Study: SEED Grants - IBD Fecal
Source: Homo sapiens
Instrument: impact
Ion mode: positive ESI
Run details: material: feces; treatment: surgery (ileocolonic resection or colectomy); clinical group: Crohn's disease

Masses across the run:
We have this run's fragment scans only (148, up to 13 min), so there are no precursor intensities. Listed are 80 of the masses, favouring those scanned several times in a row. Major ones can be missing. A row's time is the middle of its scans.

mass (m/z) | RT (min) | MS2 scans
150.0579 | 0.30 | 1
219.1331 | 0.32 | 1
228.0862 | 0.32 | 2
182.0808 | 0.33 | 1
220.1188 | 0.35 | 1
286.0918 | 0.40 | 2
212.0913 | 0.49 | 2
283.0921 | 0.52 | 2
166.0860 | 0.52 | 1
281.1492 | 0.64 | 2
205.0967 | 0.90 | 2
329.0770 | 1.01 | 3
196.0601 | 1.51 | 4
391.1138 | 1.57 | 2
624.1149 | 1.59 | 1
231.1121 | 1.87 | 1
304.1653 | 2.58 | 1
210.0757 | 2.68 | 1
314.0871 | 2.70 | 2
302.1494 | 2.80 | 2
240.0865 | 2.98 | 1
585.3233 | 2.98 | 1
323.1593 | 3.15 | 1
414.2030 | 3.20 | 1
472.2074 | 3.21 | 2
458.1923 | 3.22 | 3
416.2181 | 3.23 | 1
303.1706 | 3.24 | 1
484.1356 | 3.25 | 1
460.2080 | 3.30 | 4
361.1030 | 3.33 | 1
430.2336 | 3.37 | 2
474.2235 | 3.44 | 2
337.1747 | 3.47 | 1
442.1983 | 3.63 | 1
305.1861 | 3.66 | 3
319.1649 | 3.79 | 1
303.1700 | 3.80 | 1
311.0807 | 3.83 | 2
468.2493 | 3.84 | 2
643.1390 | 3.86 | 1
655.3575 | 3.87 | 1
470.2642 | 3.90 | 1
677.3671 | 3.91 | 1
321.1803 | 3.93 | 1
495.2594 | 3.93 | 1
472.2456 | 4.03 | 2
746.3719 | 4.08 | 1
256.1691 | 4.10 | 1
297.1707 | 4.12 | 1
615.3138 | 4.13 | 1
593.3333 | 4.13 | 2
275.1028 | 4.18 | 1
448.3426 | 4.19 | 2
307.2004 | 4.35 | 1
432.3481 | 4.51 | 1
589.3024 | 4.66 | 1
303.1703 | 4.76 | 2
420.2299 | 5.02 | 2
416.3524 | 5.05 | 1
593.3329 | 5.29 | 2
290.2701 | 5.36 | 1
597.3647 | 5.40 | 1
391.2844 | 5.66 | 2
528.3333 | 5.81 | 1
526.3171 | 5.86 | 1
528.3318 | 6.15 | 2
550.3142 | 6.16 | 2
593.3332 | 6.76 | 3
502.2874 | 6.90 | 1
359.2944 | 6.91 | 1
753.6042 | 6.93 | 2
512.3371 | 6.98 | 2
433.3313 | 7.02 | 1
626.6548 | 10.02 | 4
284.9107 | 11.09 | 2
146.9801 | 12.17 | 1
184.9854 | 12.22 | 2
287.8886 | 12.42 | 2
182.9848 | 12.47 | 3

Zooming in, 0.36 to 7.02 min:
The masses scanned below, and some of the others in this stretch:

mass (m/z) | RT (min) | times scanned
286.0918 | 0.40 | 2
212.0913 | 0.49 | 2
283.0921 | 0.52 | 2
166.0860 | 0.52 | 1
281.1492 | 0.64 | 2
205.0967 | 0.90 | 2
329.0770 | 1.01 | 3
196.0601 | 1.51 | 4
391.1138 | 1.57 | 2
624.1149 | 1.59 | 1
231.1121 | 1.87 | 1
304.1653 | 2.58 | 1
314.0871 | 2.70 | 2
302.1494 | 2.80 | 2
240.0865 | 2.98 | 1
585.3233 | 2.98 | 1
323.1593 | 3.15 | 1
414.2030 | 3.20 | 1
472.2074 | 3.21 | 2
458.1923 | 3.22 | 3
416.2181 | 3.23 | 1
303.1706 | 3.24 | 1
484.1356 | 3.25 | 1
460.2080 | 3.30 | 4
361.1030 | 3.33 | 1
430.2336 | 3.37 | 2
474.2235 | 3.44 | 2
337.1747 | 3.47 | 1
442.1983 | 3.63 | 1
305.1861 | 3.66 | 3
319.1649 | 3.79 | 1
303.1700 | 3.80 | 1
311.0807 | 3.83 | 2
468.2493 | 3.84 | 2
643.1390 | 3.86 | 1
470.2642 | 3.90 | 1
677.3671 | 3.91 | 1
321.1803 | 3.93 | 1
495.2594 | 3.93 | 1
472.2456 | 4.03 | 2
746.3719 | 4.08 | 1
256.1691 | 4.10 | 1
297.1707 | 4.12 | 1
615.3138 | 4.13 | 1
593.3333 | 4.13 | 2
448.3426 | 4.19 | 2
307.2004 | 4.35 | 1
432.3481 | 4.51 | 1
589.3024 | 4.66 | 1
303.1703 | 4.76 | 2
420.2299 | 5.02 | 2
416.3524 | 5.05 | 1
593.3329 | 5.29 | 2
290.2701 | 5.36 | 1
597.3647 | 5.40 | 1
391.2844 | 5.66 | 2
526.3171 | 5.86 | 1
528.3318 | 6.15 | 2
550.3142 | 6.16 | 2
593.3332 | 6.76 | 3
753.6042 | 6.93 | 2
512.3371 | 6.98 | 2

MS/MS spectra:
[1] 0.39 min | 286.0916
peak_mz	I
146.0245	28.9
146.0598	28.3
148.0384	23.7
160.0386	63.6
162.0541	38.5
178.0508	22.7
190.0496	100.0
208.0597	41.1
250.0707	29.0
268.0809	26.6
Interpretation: Likely formula C12H15NO7 ([M+H]+, ion C12H16NO7+).
Peak assignments: 146.0598 C9H8NO+; 148.0384 C8H6NO2+; 160.0386 C9H6NO2+; 162.0541 C9H8NO2+; 178.0508 C9H8NO3+; 190.0496 C10H8NO3+; 208.0597 C10H10NO4+; 250.0707 C12H12NO5+; 268.0809 C12H14NO6+
Ranked candidates for C12H15NO7 [M+H]+: O=C(O)c1cccc(O)c1NCC(=O)C(O)C(O)CO (in silico) (0.13); O=C(O)c1cccc(O)c1NCC1(O)OCC(O)C1O (in silico) (0.03); other (0.84)

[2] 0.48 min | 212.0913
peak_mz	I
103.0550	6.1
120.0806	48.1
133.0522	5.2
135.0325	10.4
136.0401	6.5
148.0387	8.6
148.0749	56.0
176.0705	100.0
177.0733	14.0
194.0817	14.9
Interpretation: [M+H]+ of C10H13NO4; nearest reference CC(O)CNc1c(O)cccc1C(=O)O, or a close isomer.
Peak assignments: 120.0806 C8H10N+; 136.0401 C7H6NO2+; 148.0387 C8H6NO2+; 148.0749 C9H10NO+; 176.0705 C10H10NO2+; 194.0817 C10H12NO3+

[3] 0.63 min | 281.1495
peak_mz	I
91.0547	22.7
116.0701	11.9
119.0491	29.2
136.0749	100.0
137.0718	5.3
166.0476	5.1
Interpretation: [M+H]+ of C14H20N2O4: Tyrosyl-Valine, CC(C)C(NC(=O)C(N)Cc1ccc(O)cc1)C(=O)O, or an isomer much like it. Likely class: Carboxylic acids and derivatives.
Peak assignments: 91.0547 C7H7+; 116.0701 C5H10NO2+; 119.0491 C8H7O+; 136.0749 C8H10NO+; 137.0718 C7H9N2O+

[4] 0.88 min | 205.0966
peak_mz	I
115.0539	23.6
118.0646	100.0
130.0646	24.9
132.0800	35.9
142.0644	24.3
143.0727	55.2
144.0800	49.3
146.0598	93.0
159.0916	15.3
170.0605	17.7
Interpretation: [M+H]+ of Tryptophan (C11H12N2O2); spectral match. NC(Cc1c[nH]c2ccccc12)C(=O)O. Belongs to Organoheterocyclic compounds > Indoles and derivatives.
Peak assignments: 115.0539 C9H7+; 118.0646 C8H8N+ from *c1c[nH]c2ccccc12; 130.0646 C9H8N+ indolylmethyl (quinolinium); 132.0800 C9H10N+ from *Cc1c[nH]c2ccccc12; 142.0644 C10H8N+; 144.0800 C10H10N+; 146.0598 C9H8NO+; 159.0916 C10H11N2+ tryptophan immonium; 170.0605 C11H8NO+

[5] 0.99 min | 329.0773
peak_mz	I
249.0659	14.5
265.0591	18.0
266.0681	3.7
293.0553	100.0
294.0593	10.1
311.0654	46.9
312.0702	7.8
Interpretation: Likely formula C16H12N2O6 ([M+H]+, ion C16H13N2O6+).
Peak assignments: 249.0659 C15H9N2O2+; 265.0591 C15H9N2O3+; 293.0553 C16H9N2O4+; 311.0654 C16H11N2O5+
Ranked candidates for C16H12N2O6 [M+H]+: Actinocin, Cc1c2oc3c(C)ccc(C(=O)O)c3nc-2c(C(=O)O)c(N)c1=O (0.11); other (0.89)

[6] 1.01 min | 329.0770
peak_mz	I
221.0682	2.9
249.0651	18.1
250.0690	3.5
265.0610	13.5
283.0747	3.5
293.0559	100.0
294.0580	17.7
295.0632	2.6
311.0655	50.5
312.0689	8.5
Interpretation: Likely formula C16H12N2O6 ([M+H]+, ion C16H13N2O6+).
Peak assignments: 249.0651 C15H9N2O2+; 265.0610 C15H9N2O3+; 293.0559 C16H9N2O4+; 311.0655 C16H11N2O5+
Ranked candidates for C16H12N2O6 [M+H]+: Actinocin, Cc1c2oc3c(C)ccc(C(=O)O)c3nc-2c(C(=O)O)c(N)c1=O (0.11); other (0.89)

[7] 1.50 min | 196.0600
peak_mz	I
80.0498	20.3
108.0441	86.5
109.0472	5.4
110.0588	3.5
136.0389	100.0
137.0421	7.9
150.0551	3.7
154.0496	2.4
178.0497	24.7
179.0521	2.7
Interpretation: Ion formula C9H10NO4+; adduct and structure open. Likely class: Benzene and substituted derivatives.
Peak assignments: 80.0498 C5H6N+; 108.0441 C6H6NO+; 136.0389 C7H6NO2+; 178.0497 C9H8NO3+

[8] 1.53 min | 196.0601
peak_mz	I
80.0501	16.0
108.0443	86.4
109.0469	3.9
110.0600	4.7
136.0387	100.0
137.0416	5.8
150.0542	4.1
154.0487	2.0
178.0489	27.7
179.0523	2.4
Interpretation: Ion formula C9H10NO4+; adduct and structure open. Likely class: Benzene and substituted derivatives.
Peak assignments: 80.0501 C5H6N+; 108.0443 C6H6NO+; 110.0600 C6H8NO+; 136.0387 C7H6NO2+; 150.0542 C8H8NO2+; 178.0489 C9H8NO3+

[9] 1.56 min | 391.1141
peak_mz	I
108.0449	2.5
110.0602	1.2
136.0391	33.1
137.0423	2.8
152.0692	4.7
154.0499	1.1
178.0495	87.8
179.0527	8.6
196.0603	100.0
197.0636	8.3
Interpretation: Ion formula C18H19N2O8+; adduct and structure open. Likely class: Benzene and substituted derivatives.
Peak assignments: 136.0391 C7H6NO2+; 152.0692 C8H10NO2+; 178.0495 C9H8NO3+; 196.0603 C9H10NO4+

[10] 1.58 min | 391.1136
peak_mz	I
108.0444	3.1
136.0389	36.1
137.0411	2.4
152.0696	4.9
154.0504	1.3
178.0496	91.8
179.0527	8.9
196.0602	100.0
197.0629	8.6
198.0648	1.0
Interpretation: Ion formula C18H19N2O8+; adduct and structure open. Likely class: Benzene and substituted derivatives.
Peak assignments: 136.0389 C7H6NO2+; 152.0696 C8H10NO2+; 178.0496 C9H8NO3+; 196.0602 C9H10NO4+

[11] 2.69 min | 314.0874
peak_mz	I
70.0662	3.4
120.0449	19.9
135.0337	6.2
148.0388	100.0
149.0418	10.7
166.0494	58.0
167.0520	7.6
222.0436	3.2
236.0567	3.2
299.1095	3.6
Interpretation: Likely formula C13H15NO8 ([M+H]+, ion C13H16NO8+).
Peak assignments: 120.0449 C7H6NO+; 148.0388 C8H6NO2+; 166.0494 C8H8NO3+

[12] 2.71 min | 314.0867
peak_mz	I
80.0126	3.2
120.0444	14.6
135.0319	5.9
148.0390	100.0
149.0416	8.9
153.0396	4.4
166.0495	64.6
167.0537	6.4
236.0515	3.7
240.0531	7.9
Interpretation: Likely formula C13H15NO8 ([M+H]+, ion C13H16NO8+).
Peak assignments: 120.0444 C7H6NO+; 148.0390 C8H6NO2+; 153.0396 C4H9O6+; 166.0495 C8H8NO3+

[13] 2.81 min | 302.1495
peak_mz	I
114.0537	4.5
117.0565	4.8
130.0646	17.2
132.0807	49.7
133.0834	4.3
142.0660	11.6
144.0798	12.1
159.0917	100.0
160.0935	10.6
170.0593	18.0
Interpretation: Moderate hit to trp-pro, NC(Cc1c[nH]c2ccccc12)C(=O)N1CCCC1C(=O)O; C16H19N3O3 as [M+H]+. The formula is firmer than the structure. Compound class: Organic acids and derivatives > Carboxylic acids and derivatives.
Peak assignments: 132.0807 C9H10N+; 144.0798 C10H10N+; 159.0917 C10H11N2+; 170.0593 C11H8NO+

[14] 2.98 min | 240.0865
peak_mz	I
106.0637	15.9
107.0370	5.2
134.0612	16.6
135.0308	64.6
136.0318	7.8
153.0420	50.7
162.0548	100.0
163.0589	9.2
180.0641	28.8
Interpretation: Likely formula C11H13NO5 ([M+H]+, ion C11H14NO5+). Likely class: Carboxylic acids and derivatives.
Peak assignments: 106.0637 C7H8N+; 134.0612 C8H8NO+; 162.0548 C9H8NO2+; 180.0641 C9H10NO3+

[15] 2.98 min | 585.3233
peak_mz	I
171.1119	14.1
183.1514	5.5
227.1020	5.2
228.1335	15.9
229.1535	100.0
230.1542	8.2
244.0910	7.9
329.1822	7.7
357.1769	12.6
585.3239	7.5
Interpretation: Likely formula C26H44N6O9 ([M+H]+, ion C26H45N6O9+). Likely class: Polypeptides.
Peak assignments: 171.1119 C8H15N2O2+; 228.1335 C10H18N3O3+; 229.1535 C11H21N2O3+; 357.1769 C15H25N4O6+; 585.3239 C26H45N6O9+ precursor

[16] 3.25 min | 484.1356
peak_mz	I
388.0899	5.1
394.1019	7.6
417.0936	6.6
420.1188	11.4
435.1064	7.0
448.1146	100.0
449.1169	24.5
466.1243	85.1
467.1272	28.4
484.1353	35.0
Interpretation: The ion is best explained as C22H17F3N7O3+.
Peak assignments: 388.0899 C19H13F3N3O3+; 420.1188 C21H13F3N7+; 448.1146 C22H13F3N7O+; 466.1243 C22H15F3N7O2+; 484.1353 C22H17F3N7O3+ precursor

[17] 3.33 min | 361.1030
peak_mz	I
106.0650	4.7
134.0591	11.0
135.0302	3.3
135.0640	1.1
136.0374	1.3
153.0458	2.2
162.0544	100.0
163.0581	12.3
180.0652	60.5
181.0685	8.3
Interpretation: Likely formula C17H16N2O7 ([M+H]+, ion C17H17N2O7+).
Peak assignments: 106.0650 C7H8N+; 134.0591 C8H8NO+; 162.0544 C9H8NO2+; 180.0652 C9H10NO3+

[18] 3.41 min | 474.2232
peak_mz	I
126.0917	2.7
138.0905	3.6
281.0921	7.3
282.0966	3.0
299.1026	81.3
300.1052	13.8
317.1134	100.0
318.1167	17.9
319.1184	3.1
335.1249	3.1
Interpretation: Ion formula C24H32N3O7+; adduct and structure open.
Peak assignments: 281.0921 C16H13N2O3+; 299.1026 C16H15N2O4+; 317.1134 C16H17N2O5+

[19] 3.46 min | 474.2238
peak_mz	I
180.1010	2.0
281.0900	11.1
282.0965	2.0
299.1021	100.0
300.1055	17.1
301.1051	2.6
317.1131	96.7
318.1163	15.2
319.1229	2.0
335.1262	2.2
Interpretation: Ion formula C24H32N3O7+; adduct and structure open.
Peak assignments: 281.0900 C16H13N2O3+; 299.1021 C16H15N2O4+; 317.1131 C16H17N2O5+

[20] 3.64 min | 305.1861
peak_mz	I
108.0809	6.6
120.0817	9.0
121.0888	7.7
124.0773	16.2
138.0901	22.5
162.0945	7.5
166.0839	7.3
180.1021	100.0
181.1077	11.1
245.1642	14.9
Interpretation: Ion formula C17H25N2O3+; adduct and structure open.
Peak assignments: 108.0809 C7H10N+; 120.0817 C8H10N+; 138.0901 C8H12NO+; 180.1021 C10H14NO2+; 245.1642 C15H21N2O+

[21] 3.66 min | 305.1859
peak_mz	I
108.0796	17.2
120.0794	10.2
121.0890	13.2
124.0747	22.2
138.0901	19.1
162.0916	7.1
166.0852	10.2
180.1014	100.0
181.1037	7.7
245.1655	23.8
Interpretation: Ion formula C17H25N2O3+; adduct and structure open.
Peak assignments: 108.0796 C7H10N+; 120.0794 C8H10N+; 124.0747 C7H10NO+; 138.0901 C8H12NO+; 162.0916 C10H12NO+; 166.0852 C9H12NO2+; 180.1014 C10H14NO2+; 245.1655 C15H21N2O+

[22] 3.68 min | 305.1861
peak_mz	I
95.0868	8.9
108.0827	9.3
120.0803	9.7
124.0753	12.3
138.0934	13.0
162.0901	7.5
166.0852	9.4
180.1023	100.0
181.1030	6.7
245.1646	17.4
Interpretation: Ion formula C17H25N2O3+; adduct and structure open.
Peak assignments: 120.0803 C8H10N+; 124.0753 C7H10NO+; 162.0901 C10H12NO+; 166.0852 C9H12NO2+; 180.1023 C10H14NO2+; 245.1646 C15H21N2O+

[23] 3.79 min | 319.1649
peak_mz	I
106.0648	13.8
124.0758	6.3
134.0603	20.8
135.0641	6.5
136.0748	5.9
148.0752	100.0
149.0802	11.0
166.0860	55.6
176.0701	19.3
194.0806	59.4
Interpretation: Likely formula C17H22N2O4 ([M+H]+, ion C17H23N2O4+).
Peak assignments: 106.0648 C7H8N+; 124.0758 C7H10NO+; 134.0603 C8H8NO+; 136.0748 C8H10NO+; 148.0752 C9H10NO+; 166.0860 C9H12NO2+; 176.0701 C10H10NO2+; 194.0806 C10H12NO3+

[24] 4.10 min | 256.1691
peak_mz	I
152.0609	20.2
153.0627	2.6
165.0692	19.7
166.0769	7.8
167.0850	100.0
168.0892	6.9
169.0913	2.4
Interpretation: Ion formula C17H22NO+; adduct and structure open. Likely class: Benzene and substituted derivatives.
Peak assignments: 167.0850 C13H11+

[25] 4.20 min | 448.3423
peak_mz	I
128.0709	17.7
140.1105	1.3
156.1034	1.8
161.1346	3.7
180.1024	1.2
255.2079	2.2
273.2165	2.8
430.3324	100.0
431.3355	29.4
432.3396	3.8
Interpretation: Ion formula C27H46NO4+; adduct and structure open. Likely class: Steroids and steroid derivatives.
Peak assignments: 128.0709 C6H10NO2+; 430.3324 C27H44NO3+

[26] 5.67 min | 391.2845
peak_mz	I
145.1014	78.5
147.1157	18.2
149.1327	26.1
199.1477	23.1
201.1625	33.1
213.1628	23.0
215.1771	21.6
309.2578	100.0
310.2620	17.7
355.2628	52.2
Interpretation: [M+H]+, C24H38O4, CC(CCC(=O)O)C1CCC2C3CCC4CC(O)CCC4(C)C3CC(=O)C12C, 12-Ketolithocholic acid [level 2]. Compound class: Lipids and lipid-like molecules > Steroids and steroid derivatives.
Peak assignments: 145.1014 C11H13+; 147.1157 C11H15+; 149.1327 C11H17+; 199.1477 C15H19+; 201.1625 C15H21+; 213.1628 C16H21+; 309.2578 C23H33+; 355.2628 C24H35O2+

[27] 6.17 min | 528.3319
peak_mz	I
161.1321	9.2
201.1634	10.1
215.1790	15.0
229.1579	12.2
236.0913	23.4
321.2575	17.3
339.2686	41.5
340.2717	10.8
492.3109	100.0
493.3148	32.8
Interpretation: Likely formula C31H45NO6 ([M+H]+, ion C31H46NO6+). Likely class: Steroids and steroid derivatives.
Peak assignments: 161.1321 C12H17+; 201.1634 C15H21+; 215.1790 C16H23+; 229.1579 C16H21O+; 236.0913 C12H14NO4+; 321.2575 C24H33+; 339.2686 C24H35O+; 492.3109 C31H42NO4+
Ranked candidates for C31H45NO6 [M+H]+: CC(CCC(=O)Nc1ccc(O)c(C(=O)O)c1)C1CCC2C3CCC4CC(O)CCC4(C)C3CC(O)C12C (in silico) (0.18); CC(CCC(=O)Nc1ccc(O)c(C(=O)O)c1)C1CCC2C3C(O)CC4CC(O)CCC4(C)C3CCC12C (0.06); other (0.76)

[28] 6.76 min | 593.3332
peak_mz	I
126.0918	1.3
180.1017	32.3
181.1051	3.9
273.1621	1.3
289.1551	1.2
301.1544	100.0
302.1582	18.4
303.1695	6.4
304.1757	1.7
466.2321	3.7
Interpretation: Likely formula C33H44N4O6 ([M+H]+, ion C33H45N4O6+). Likely class: Tetrapyrroles and derivatives.
Peak assignments: 180.1017 C10H14NO2+; 301.1544 C17H21N2O3+; 303.1695 C17H23N2O3+
Ranked candidates for C33H44N4O6 [M+H]+: Urobilinogen, CCC1=C(C)C(Cc2[nH]c(Cc3[nH]c(CC4NC(=O)C(C)=C4CC)c(C)c3CCC(=O)O)c(CCC(=O)O)c2C)NC1=O (0.45); other (0.55)

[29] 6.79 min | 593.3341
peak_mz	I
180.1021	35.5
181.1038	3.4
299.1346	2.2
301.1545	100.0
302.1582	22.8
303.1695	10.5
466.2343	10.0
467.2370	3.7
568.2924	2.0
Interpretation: Likely formula C33H44N4O6 ([M+H]+, ion C33H45N4O6+). Likely class: Tetrapyrroles and derivatives.
Peak assignments: 180.1021 C10H14NO2+; 301.1545 C17H21N2O3+; 303.1695 C17H23N2O3+
Ranked candidates for C33H44N4O6 [M+H]+: Urobilinogen, CCC1=C(C)C(Cc2[nH]c(Cc3[nH]c(CC4NC(=O)C(C)=C4CC)c(C)c3CCC(=O)O)c(CCC(=O)O)c2C)NC1=O (0.45); other (0.55)

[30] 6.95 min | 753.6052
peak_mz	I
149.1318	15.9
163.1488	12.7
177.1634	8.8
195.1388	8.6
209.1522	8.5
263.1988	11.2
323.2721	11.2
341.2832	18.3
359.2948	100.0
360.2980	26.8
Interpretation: Ion formula C48H81O6+; adduct and structure open. Likely class: Steroids and steroid derivatives.
Peak assignments: 149.1318 C11H17+; 163.1488 C12H19+; 177.1634 C13H21+; 195.1388 C12H19O2+; 209.1522 C13H21O2+; 263.1988 C17H27O2+; 323.2721 C24H35+; 341.2832 C24H37O+; 359.2948 C24H39O2+

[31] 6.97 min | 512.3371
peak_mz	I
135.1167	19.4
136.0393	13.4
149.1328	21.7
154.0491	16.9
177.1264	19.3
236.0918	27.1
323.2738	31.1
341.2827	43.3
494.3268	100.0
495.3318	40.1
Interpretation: Ion formula C31H46NO5+; adduct and structure open. Likely class: Steroids and steroid derivatives.
Peak assignments: 135.1167 C10H15+; 136.0393 C7H6NO2+; 149.1328 C11H17+; 154.0491 C7H8NO3+; 177.1264 C12H17O+; 236.0918 C12H14NO4+; 323.2738 C24H35+; 341.2827 C24H37O+; 494.3268 C31H44NO4+

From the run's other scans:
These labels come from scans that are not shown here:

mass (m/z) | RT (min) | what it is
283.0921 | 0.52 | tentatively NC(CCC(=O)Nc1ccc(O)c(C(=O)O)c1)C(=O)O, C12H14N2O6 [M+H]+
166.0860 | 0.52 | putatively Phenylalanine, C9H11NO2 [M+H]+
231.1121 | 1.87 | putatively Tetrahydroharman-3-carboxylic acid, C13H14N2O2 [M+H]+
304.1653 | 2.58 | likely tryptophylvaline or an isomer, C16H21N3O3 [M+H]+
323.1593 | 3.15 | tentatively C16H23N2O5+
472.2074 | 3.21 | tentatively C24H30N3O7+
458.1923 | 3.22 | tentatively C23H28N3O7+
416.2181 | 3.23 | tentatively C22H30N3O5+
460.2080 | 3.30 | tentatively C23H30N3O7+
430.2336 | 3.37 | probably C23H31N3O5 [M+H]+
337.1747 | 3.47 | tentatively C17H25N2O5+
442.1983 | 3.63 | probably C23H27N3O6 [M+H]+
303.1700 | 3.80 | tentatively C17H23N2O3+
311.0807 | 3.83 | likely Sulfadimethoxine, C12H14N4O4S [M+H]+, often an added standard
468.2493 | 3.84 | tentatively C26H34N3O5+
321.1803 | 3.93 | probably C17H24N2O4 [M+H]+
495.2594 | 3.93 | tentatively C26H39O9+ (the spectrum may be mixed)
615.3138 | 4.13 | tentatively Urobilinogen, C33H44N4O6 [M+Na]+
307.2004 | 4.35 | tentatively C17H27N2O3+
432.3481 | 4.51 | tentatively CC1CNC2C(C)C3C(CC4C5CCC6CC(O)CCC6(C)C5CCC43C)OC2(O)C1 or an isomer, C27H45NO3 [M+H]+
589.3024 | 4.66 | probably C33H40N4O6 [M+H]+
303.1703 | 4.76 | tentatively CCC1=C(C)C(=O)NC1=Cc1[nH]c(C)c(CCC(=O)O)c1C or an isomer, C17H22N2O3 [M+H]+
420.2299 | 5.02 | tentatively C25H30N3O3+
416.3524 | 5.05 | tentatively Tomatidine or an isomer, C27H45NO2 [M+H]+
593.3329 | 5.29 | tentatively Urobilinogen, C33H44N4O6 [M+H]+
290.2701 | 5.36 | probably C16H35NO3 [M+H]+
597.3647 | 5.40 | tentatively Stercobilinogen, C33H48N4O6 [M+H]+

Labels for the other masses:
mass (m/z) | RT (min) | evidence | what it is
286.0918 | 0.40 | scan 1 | probably C12H15NO7 [M+H]+
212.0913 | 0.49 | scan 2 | tentatively CC(O)CNc1c(O)cccc1C(=O)O or an isomer, C10H13NO4 [M+H]+
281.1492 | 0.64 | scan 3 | Tyrosyl-Valine or an isomer, C14H20N2O4 [M+H]+
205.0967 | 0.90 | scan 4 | putatively Tryptophan, C11H12N2O2 [M+H]+
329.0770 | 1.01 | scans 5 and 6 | probably C16H12N2O6 [M+H]+
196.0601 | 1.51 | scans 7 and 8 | C9H10NO4+
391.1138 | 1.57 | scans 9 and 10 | C18H19N2O8+
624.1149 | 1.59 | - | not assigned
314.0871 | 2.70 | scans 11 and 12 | probably C13H15NO8 [M+H]+
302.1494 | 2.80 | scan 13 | tentatively trp-pro or an isomer, C16H19N3O3 [M+H]+
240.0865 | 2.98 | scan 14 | probably C11H13NO5 [M+H]+
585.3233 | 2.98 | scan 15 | probably C26H44N6O9 [M+H]+
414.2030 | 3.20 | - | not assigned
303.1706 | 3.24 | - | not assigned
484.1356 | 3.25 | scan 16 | C22H17F3N7O3+
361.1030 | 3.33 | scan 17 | probably C17H16N2O7 [M+H]+
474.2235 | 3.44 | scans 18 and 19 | C24H32N3O7+
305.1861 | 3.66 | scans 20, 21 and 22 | C17H25N2O3+
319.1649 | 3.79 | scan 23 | probably C17H22N2O4 [M+H]+
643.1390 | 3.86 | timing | probably [2M+Na]+ of the molecule that gives 311.0807 (likely Sulfadimethoxine), often an added standard
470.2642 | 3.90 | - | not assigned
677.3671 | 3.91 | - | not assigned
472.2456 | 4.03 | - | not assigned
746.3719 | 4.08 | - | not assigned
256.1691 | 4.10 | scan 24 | C17H22NO+
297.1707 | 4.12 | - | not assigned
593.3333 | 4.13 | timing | probably [M+H]+ of the molecule that gives 615.3138 (tentatively Urobilinogen)
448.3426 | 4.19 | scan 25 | C27H46NO4+
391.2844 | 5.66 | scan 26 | putatively 12-Ketolithocholic acid, C24H38O4 [M+H]+
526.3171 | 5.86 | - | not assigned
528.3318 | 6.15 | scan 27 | probably C31H45NO6 [M+H]+
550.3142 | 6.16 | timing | probably [M+Na]+ of the molecule that gives 528.3318 (C31H45NO6)
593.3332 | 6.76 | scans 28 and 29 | probably C33H44N4O6 [M+H]+
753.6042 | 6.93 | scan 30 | C48H81O6+
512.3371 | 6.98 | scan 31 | C31H46NO5+

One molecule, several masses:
- At 3.83 min, 2 masses probably come from one molecule, likely Sulfadimethoxine (C12H14N4O4S), often an added standard: 311.0807 [M+H]+ and 643.1390 [2M+Na]+.
- At 4.13 min, 2 masses probably come from one molecule, tentatively Urobilinogen (C33H44N4O6): 615.3138 [M+Na]+ and 593.3333 [M+H]+.
- At 6.15 min, 2 masses probably come from one molecule, C31H45NO6: 528.3318 [M+H]+ and 550.3142 [M+Na]+.